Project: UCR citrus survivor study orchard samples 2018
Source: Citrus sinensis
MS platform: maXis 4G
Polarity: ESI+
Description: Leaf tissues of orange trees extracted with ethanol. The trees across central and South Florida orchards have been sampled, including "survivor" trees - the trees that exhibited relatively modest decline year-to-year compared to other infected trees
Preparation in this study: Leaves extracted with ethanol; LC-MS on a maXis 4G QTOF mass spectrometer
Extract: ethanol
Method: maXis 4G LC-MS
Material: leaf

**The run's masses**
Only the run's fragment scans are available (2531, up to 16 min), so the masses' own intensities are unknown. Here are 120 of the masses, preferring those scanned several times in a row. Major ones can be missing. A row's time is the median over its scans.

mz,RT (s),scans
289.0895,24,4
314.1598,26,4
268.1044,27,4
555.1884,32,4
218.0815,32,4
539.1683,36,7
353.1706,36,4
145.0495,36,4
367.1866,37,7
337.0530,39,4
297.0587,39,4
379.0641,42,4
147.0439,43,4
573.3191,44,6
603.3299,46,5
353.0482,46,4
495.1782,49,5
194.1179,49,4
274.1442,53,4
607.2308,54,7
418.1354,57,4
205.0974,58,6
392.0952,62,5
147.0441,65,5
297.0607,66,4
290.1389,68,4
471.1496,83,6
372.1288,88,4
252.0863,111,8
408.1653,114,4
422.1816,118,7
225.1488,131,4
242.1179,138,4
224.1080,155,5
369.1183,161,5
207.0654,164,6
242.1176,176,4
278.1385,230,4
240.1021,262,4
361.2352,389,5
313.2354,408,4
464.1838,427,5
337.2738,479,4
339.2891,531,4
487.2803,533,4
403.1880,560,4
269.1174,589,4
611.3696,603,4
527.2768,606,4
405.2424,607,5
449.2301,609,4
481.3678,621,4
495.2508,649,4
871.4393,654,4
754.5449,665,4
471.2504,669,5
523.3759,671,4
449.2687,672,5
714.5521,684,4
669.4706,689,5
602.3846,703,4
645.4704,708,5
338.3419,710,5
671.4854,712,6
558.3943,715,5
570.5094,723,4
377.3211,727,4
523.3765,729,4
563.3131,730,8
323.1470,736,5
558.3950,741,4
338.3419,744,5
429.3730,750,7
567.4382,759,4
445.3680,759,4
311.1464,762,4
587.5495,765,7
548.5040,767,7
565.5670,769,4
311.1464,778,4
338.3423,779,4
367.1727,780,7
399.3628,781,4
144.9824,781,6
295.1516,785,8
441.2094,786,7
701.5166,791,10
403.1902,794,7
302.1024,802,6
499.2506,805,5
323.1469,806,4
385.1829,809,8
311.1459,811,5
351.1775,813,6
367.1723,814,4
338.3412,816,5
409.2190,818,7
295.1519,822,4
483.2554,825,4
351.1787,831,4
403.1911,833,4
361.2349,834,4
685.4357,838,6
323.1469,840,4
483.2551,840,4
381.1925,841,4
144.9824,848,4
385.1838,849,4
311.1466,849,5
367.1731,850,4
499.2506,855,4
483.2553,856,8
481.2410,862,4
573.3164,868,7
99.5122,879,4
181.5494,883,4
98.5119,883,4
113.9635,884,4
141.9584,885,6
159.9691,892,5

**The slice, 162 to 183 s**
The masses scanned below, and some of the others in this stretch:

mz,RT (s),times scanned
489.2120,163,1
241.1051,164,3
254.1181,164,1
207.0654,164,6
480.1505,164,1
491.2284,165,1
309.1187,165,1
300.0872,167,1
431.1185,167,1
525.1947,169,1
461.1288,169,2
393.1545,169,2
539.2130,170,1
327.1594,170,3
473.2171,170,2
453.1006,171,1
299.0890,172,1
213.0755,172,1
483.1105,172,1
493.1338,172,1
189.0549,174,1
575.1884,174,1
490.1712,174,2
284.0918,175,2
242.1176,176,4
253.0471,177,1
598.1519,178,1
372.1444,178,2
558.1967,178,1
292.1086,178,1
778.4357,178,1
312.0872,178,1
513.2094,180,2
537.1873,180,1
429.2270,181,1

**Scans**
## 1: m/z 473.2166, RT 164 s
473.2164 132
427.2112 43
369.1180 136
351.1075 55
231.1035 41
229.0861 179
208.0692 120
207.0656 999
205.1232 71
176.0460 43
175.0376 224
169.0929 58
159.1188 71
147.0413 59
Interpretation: Ion formula probably C26H33O8+. This scan alone may not settle the call.
Fragment ions:
- 473.2164: C26H33O8+ precursor
- 427.2112: C25H31O6+ (loss of CH2O2)
- 351.1075: C17H19O8+
- 229.0861: C14H13O3+
- 207.0656: C11H11O4+
- 205.1232: C13H17O2+

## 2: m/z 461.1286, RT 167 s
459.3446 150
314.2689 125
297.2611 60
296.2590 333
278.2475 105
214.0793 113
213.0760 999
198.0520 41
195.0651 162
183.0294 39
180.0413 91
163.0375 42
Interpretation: Ion formula probably C19H25O13+. This scan alone may not settle the call.
Fragment ions:
- 213.0760: C10H13O5+
- 195.0651: C10H11O4+

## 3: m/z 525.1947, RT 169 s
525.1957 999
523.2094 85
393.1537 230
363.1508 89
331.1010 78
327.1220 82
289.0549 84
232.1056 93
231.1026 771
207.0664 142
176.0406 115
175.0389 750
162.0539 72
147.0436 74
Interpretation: Ion formula probably C23H34NaO12+. This scan alone may not settle the call.
Fragment ions:
- 525.1957: C23H34NaO12+ precursor
- 363.1508: C12H27O12+
- 327.1220: C17H20NaO5+
- 289.0549: C11H13O9+
- 231.1026: C14H15O3+
- 207.0664: C11H11O4+
- 175.0389: C10H7O3+
- 147.0436: C9H7O2+
Possible structures for C23H34O12 [M+Na]+ (probability):
- 0.14 C=CCc1cc(OC)c(OC2OC(COC3OC(C)C(O)C(O)C3O)C(O)C(O)C2O)c(OC)c1
- 0.03 C=CCc1cc(OC)c(OC2OC(CO)C(O)C(O)C2OC2OC(C)C(O)C(O)C2O)c(OC)c1
- 0.83 other

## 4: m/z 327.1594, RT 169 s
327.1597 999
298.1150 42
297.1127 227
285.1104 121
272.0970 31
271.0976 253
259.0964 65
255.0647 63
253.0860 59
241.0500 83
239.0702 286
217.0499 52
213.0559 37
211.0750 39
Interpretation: C20H23O4+; most likely C20H22O4 as [M+H]+. No structure assigned.
Fragment ions:
- 327.1597: C20H23O4+ precursor
- 297.1127: C18H17O4+ (loss of C2H6)
- 285.1104: C17H17O4+ (loss of C3H6)
- 271.0976: C16H15O4+ (loss of C4H8)
- 259.0964: C15H15O4+ (loss of C5H8)
- 255.0647: C15H11O4+ (loss of C5H12)
- 253.0860: C16H13O3+ (loss of C4H10O)
- 241.0500: C14H9O4+ (loss of C6H14)
- 239.0702: C15H11O3+ (loss of C5H12O)
- 217.0499: C12H9O4+
- 213.0559: C13H9O3+
- 211.0750: C14H11O2+
Possible structures for C20H22O4 [M+H]+ (probability):
- 0.29 Dentatin, C=CC(C)(C)c1c2c(c(OC)c3ccc(=O)oc13)C=CC(C)(C)O2
- 0.17 C=CC(C)(C)c1c(OC)c2c(c3ccc(=O)oc13)OC(C)(C)C=C2
- 0.54 other

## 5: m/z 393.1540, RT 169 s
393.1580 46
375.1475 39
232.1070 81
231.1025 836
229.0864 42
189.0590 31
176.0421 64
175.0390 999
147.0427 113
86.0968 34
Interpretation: C20H25O8+; most likely C20H24O8 as [M+H]+. No structure assigned.
Fragment ions:
- 393.1580: C20H25O8+ precursor
- 231.1025: C14H15O3+
- 229.0864: C14H13O3+
- 175.0390: C10H7O3+
Possible structures for C20H24O8 [M+H]+ (probability):
- 0.14 CC(C)=CCc1cc2ccc(=O)oc2cc1OC1OC(CO)C(O)C(O)C1O
- 0.07 CC(C)=CCc1c(OC2(O)C(CO)OCC(O)C2O)ccc2ccc(=O)oc12
- 0.05 CC(C)=CCc1ccc2oc(=O)c(OC3OC(CO)C(O)C(O)C3O)cc2c1
- 0.04 CC(C)=CCc1c(OC2OC(CO)C(O)C(O)C2O)ccc2ccc(=O)oc12
- 0.70 other

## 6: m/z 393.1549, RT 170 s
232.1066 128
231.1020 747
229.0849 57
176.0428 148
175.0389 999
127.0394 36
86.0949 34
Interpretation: C20H25O8+; most likely C20H24O8 as [M+H]+. No structure assigned.
Fragment ions:
- 231.1020: C14H15O3+
- 229.0849: C14H13O3+
- 175.0389: C10H7O3+
Possible structures for C20H24O8 [M+H]+ (probability):
- 0.14 CC(C)=CCc1cc2ccc(=O)oc2cc1OC1OC(CO)C(O)C(O)C1O
- 0.07 CC(C)=CCc1c(OC2(O)C(CO)OCC(O)C2O)ccc2ccc(=O)oc12
- 0.05 CC(C)=CCc1ccc2oc(=O)c(OC3OC(CO)C(O)C(O)C3O)cc2c1
- 0.04 CC(C)=CCc1c(OC2OC(CO)C(O)C(O)C2O)ccc2ccc(=O)oc12
- 0.70 other

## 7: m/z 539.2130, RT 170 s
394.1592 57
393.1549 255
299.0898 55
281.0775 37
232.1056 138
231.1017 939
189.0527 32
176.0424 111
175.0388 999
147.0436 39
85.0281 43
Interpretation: C26H35O12+; most likely C26H34O12 as [M+H]+. No structure assigned.
Fragment ions:
- 393.1549: C20H25O8+
- 299.0898: C17H15O5+
- 231.1017: C14H15O3+
- 175.0388: C10H7O3+
- 85.0281: C4H5O2+
Possible structures for C26H34O12 [M+H]+ (probability):
- 0.18 CC(C)=CCc1c(OC2OC(COC3OC(C)C(O)C(O)C3O)C(O)C(O)C2O)ccc2ccc(=O)oc12 (in silico)
- 0.82 other

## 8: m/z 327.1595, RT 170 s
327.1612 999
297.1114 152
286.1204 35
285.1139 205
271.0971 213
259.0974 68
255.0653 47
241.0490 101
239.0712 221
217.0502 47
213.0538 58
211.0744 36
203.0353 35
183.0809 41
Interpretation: C20H23O4+; most likely C20H22O4 as [M+H]+. No structure assigned.
Fragment ions:
- 327.1612: C20H23O4+ precursor
- 297.1114: C18H17O4+ (loss of C2H6)
- 286.1204: C17H18O4+•
- 285.1139: C17H17O4+ (loss of C3H6)
- 271.0971: C16H15O4+ (loss of C4H8)
- 259.0974: C15H15O4+ (loss of C5H8)
- 255.0653: C15H11O4+ (loss of C5H12)
- 241.0490: C14H9O4+ (loss of C6H14)
- 239.0712: C15H11O3+ (loss of C5H12O)
- 217.0502: C12H9O4+
- 213.0538: C13H9O3+
- 211.0744: C14H11O2+
- 183.0809: C13H11O+
Possible structures for C20H22O4 [M+H]+ (probability):
- 0.29 Dentatin, C=CC(C)(C)c1c2c(c(OC)c3ccc(=O)oc13)C=CC(C)(C)O2
- 0.17 C=CC(C)(C)c1c(OC)c2c(c3ccc(=O)oc13)OC(C)(C)C=C2
- 0.54 other

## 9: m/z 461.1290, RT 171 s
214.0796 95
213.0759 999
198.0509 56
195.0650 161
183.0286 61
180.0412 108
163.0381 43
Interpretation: Composition C19H25O13+; not identified further.
Fragment ions:
- 213.0759: C10H13O5+
- 195.0650: C10H11O4+
- 183.0286: C8H7O5+
- 180.0412: C9H8O4+•
- 163.0381: C9H7O3+

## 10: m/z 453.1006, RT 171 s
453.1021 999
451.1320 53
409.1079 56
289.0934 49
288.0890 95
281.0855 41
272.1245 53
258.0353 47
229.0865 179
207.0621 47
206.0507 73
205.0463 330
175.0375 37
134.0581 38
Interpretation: Ion formula probably C18H22NaO12+.
Fragment ions:
- 453.1021: C18H22NaO12+ precursor
- 409.1079: C17H22NaO10+ (loss of CO2)
- 289.0934: C12H17O8+
- 272.1245: C13H20O6+•
- 229.0865: C14H13O3+
- 207.0621: C9H12NaO4+
- 205.0463: C9H10NaO4+
- 175.0375: C8H8NaO3+

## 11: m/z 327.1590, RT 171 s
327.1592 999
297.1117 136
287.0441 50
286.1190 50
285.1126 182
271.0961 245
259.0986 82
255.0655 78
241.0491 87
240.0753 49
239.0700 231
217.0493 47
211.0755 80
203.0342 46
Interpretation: C20H23O4+; most likely C20H22O4 as [M+H]+. No structure assigned.
Fragment ions:
- 327.1592: C20H23O4+ precursor
- 297.1117: C18H17O4+ (loss of C2H6)
- 286.1190: C17H18O4+•
- 285.1126: C17H17O4+ (loss of C3H6)
- 271.0961: C16H15O4+ (loss of C4H8)
- 255.0655: C15H11O4+ (loss of C5H12)
- 241.0491: C14H9O4+ (loss of C6H14)
- 239.0700: C15H11O3+ (loss of C5H12O)
- 217.0493: C12H9O4+
- 211.0755: C14H11O2+
- 203.0342: C11H7O4+
Possible structures for C20H22O4 [M+H]+ (probability):
- 0.29 Dentatin, C=CC(C)(C)c1c2c(c(OC)c3ccc(=O)oc13)C=CC(C)(C)O2
- 0.17 C=CC(C)(C)c1c(OC)c2c(c3ccc(=O)oc13)OC(C)(C)C=C2
- 0.54 other

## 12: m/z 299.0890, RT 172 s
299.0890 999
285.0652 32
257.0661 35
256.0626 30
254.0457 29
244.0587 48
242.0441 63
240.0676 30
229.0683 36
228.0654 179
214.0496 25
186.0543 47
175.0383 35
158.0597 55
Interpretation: Reads as metal adduct ion.

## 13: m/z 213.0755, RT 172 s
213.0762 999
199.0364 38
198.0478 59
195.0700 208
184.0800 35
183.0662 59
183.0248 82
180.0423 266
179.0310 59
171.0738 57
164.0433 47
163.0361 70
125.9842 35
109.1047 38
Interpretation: C10H13O5+; most likely C10H12O5 as [M+H]+. No structure assigned.

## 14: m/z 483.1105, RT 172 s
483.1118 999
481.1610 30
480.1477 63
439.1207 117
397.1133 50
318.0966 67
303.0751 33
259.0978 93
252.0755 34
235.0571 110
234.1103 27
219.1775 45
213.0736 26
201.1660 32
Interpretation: C19H24NaO13+; most likely C19H24O13 as [M+Na]+. No structure assigned. Another ion of the same compound would help confirm this.
Fragment ions:
- 483.1118: C19H24NaO13+ precursor
- 439.1207: C18H24NaO11+ (loss of CO2)
- 397.1133: C18H21O10+ (loss of CH3NaO3)
- 259.0978: C15H15O4+
- 252.0755: C14H13NaO3+•
- 235.0571: C10H12NaO5+
- 213.0736: C8H14NaO5+

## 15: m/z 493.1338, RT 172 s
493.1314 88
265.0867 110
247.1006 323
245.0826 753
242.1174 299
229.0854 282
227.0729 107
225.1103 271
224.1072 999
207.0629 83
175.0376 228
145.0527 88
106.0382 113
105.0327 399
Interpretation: Ion formula probably C23H25O12+. This scan alone may not settle the call.

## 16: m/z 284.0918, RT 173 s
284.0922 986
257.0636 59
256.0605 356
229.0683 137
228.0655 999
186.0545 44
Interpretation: Composition C16H14NO4+; not identified further.
Fragment ions:
- 284.0922: C16H14NO4+ precursor
- 256.0605: C14H10NO4+ (loss of C2H4)
- 228.0655: C13H10NO3+ (loss of C3H4O)
- 186.0545: C11H8NO2+ (loss of C5H6O2)

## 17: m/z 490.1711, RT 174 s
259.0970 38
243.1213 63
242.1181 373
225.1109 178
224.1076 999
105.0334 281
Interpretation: Ion formula probably C24H28NO10+.
Fragment ions:
- 242.1181: C15H16NO2+
- 224.1076: C15H14NO+
- 105.0334: C7H5O+

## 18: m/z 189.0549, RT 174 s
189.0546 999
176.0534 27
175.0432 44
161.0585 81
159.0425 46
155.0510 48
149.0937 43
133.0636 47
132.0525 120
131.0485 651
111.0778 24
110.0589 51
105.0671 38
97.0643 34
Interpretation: Composition C11H9O3+; not identified further. This scan alone may not settle the call.
Fragment ions:
- 189.0546: C11H9O3+ precursor
- 131.0485: C9H7O+ (loss of C2H2O2)
Possible structures for C11H10O4 [M+H-H2O]+ (probability):
- 0.10 8-(hydroxymethyl)-7-methoxy-2H-chromen-2-one, COc1ccc2ccc(=O)oc2c1CO
- 0.90 other

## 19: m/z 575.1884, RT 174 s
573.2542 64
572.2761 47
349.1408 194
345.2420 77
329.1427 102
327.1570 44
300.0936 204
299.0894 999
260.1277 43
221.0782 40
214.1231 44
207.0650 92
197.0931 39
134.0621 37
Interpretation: Ion formula probably C30H32NaO10+.
Fragment ions:
- 349.1408: C20H22NaO4+
- 221.0782: C10H14NaO4+
- 207.0650: C11H11O4+

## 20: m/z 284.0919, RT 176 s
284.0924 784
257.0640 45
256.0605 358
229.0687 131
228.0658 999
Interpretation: Composition C16H14NO4+; not identified further.
Fragment ions:
- 284.0924: C16H14NO4+ precursor
- 256.0605: C14H10NO4+ (loss of C2H4)
- 228.0658: C13H10NO3+ (loss of C3H4O)

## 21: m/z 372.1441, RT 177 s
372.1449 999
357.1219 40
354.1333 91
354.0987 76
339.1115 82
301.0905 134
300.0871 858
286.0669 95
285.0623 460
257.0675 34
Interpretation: C20H22NO6+; most likely C20H21NO6 as [M+H]+. No structure assigned.
Fragment ions:
- 372.1449: C20H22NO6+ precursor
- 354.1333: C20H20NO5+ (loss of H2O)
- 300.0871: C16H14NO5+ (loss of C4H8O)
- 285.0623: C15H11NO5+•
Possible structures for C20H21NO6 [M+H]+ (probability):
- 0.07 COc1c(O)c2c(c3c(=O)c4cccc(O)c4n(C)c13)OC(C)(C)C(O)C2
- 0.06 COc1c2c(c(O)c3c(=O)c4cccc(O)c4n(C)c13)CC(C(C)(C)O)O2
- 0.87 other

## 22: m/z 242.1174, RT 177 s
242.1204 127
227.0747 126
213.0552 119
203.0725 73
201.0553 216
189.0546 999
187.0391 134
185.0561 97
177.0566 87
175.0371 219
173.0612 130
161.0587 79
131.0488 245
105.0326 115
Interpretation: Composition C15H16NO2+; not identified further. Some main peaks are unassigned, so the spectrum may be mixed.

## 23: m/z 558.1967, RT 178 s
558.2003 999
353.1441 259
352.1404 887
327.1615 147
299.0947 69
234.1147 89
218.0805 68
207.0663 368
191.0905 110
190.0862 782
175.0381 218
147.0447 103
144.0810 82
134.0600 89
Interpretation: Ion formula probably C28H32NO11+.
Fragment ions:
- 558.2003: C28H32NO11+ precursor
- 352.1404: C17H22NO7+
- 327.1615: C23H21NO+•
- 218.0805: C12H12NO3+
- 207.0663: C11H11O4+
- 190.0862: C11H12NO2+
- 175.0381: C10H7O3+
- 147.0447: C9H7O2+
- 144.0810: C10H10N+
- 134.0600: C8H8NO+

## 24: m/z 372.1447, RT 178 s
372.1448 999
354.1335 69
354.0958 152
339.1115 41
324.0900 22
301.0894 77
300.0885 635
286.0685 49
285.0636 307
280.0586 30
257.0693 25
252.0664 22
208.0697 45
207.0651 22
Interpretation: C20H22NO6+; most likely C20H21NO6 as [M+H]+. No structure assigned.
Fragment ions:
- 372.1448: C20H22NO6+ precursor
- 354.1335: C20H20NO5+ (loss of H2O)
- 300.0885: C16H14NO5+ (loss of C4H8O)
- 285.0636: C15H11NO5+•
Possible structures for C20H21NO6 [M+H]+ (probability):
- 0.07 COc1c(O)c2c(c3c(=O)c4cccc(O)c4n(C)c13)OC(C)(C)C(O)C2
- 0.06 COc1c2c(c(O)c3c(=O)c4cccc(O)c4n(C)c13)CC(C(C)(C)O)O2
- 0.87 other

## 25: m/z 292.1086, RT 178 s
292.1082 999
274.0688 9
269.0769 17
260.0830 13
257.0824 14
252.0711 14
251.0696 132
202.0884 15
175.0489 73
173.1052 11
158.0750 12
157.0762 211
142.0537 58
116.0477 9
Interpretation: Ion formula probably C17H14N3O2+. This scan alone may not settle the call.
Fragment ions:
- 292.1082: C17H14N3O2+ precursor
- 260.0830: C16H10N3O+ (loss of CH4O)
- 251.0696: C14H9N3O2+•
- 157.0762: C10H9N2+

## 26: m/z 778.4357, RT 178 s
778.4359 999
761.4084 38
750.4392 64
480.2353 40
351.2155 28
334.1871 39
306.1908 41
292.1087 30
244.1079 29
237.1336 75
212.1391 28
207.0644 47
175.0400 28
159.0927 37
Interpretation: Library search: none. No confident formula. Neutral losses: NH3 to 761.4084, CO to 750.4392.

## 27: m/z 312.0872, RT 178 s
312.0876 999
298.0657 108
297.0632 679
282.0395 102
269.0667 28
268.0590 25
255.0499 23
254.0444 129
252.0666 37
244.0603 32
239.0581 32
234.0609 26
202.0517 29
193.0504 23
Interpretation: C17H14NO5+; most likely C17H13NO5 as [M+H]+. No structure assigned.
Fragment ions:
- 312.0876: C17H14NO5+ precursor
- 297.0632: C16H11NO5+•
- 282.0395: C15H8NO5+ (loss of C2H6)
- 254.0444: C14H8NO4+ (loss of C3H6O)
- 252.0666: C15H10NO3+ (loss of C2H4O2)
- 244.0603: C13H10NO4+ (loss of C4H4O)

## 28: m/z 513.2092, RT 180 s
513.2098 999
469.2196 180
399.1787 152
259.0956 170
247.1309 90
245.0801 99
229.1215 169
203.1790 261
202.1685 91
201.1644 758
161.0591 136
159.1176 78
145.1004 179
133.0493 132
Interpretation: C26H34NaO9+; most likely C26H34O9 as [M+Na]+. No structure assigned. This scan alone may not settle the call.
Fragment ions:
- 513.2098: C26H34NaO9+ precursor
- 469.2196: C25H34NaO7+ (loss of CO2)
- 247.1309: C13H20NaO3+
- 245.0801: C14H13O4+
- 229.1215: C15H17O2+
- 203.1790: C15H23+
- 201.1644: C15H21+
- 161.0591: C10H9O2+
- 159.1176: C12H15+
- 145.1004: C11H13+
- 133.0493: C5H9O4+

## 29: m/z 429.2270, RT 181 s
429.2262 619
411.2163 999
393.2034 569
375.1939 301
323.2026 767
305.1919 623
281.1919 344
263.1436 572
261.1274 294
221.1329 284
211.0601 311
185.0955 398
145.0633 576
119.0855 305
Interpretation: Ion formula probably C25H33O6+.
Fragment ions:
- 429.2262: C25H33O6+ precursor
- 411.2163: C25H31O5+ (loss of H2O)
- 393.2034: C25H29O4+ (loss of 2 H2O)
- 375.1939: C25H27O3+ (loss of 3 H2O)
- 323.2026: C22H27O2+
- 305.1919: C22H25O+
- 263.1436: C19H19O+
- 221.1329: C17H17+
- 211.0601: C10H11O5+
- 185.0955: C13H13O+
- 119.0855: C9H11+

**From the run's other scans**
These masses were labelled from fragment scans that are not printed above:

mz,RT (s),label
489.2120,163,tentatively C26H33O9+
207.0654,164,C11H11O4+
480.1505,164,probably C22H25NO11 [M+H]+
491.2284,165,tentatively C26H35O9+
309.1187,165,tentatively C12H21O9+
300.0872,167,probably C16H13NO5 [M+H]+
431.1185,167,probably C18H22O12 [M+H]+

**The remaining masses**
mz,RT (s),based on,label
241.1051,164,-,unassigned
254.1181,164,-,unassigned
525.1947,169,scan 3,tentatively C23H34NaO12+
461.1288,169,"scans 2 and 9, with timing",probably [M+H]+ of the molecule that gives 483.1105 (C19H24O13)
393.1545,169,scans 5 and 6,probably C20H24O8 [M+H]+
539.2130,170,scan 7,probably C26H34O12 [M+H]+
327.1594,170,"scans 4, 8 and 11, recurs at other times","probably C20H22O4 [M+H]+ (perhaps background, or a peak's tail)"
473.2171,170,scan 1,tentatively C26H33O8+
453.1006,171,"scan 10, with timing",probably [M+Na]+ of the molecule that gives 431.1185 (C18H22O12)
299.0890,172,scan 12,probably a metal adduct ion
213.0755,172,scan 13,probably C10H12O5 [M+H]+
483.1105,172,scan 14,probably C19H24O13 [M+Na]+
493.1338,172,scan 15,tentatively C23H25O12+
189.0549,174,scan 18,probably C11H9O3+
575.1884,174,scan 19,tentatively C30H32NaO10+
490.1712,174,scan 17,tentatively C24H28NO10+
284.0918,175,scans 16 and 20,C16H14NO4+
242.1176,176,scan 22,probably C15H16NO2+ (the spectrum may be mixed)
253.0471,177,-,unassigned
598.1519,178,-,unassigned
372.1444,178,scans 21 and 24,probably C20H21NO6 [M+H]+
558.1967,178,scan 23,tentatively C28H32NO11+
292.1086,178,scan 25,tentatively C17H14N3O2+
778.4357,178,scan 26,unassigned
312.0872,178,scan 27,probably C17H13NO5 [M+H]+
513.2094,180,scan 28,probably C26H34O9 [M+Na]+
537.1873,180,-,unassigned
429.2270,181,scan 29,tentatively C25H33O6+

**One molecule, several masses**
- At 167 s, 2 masses probably come from one molecule, C18H22O12: 431.1185 [M+H]+ and 453.1006 [M+Na]+.
- At 172 s, 2 masses probably come from one molecule, C19H24O13: 483.1105 [M+Na]+ and 461.1288 [M+H]+.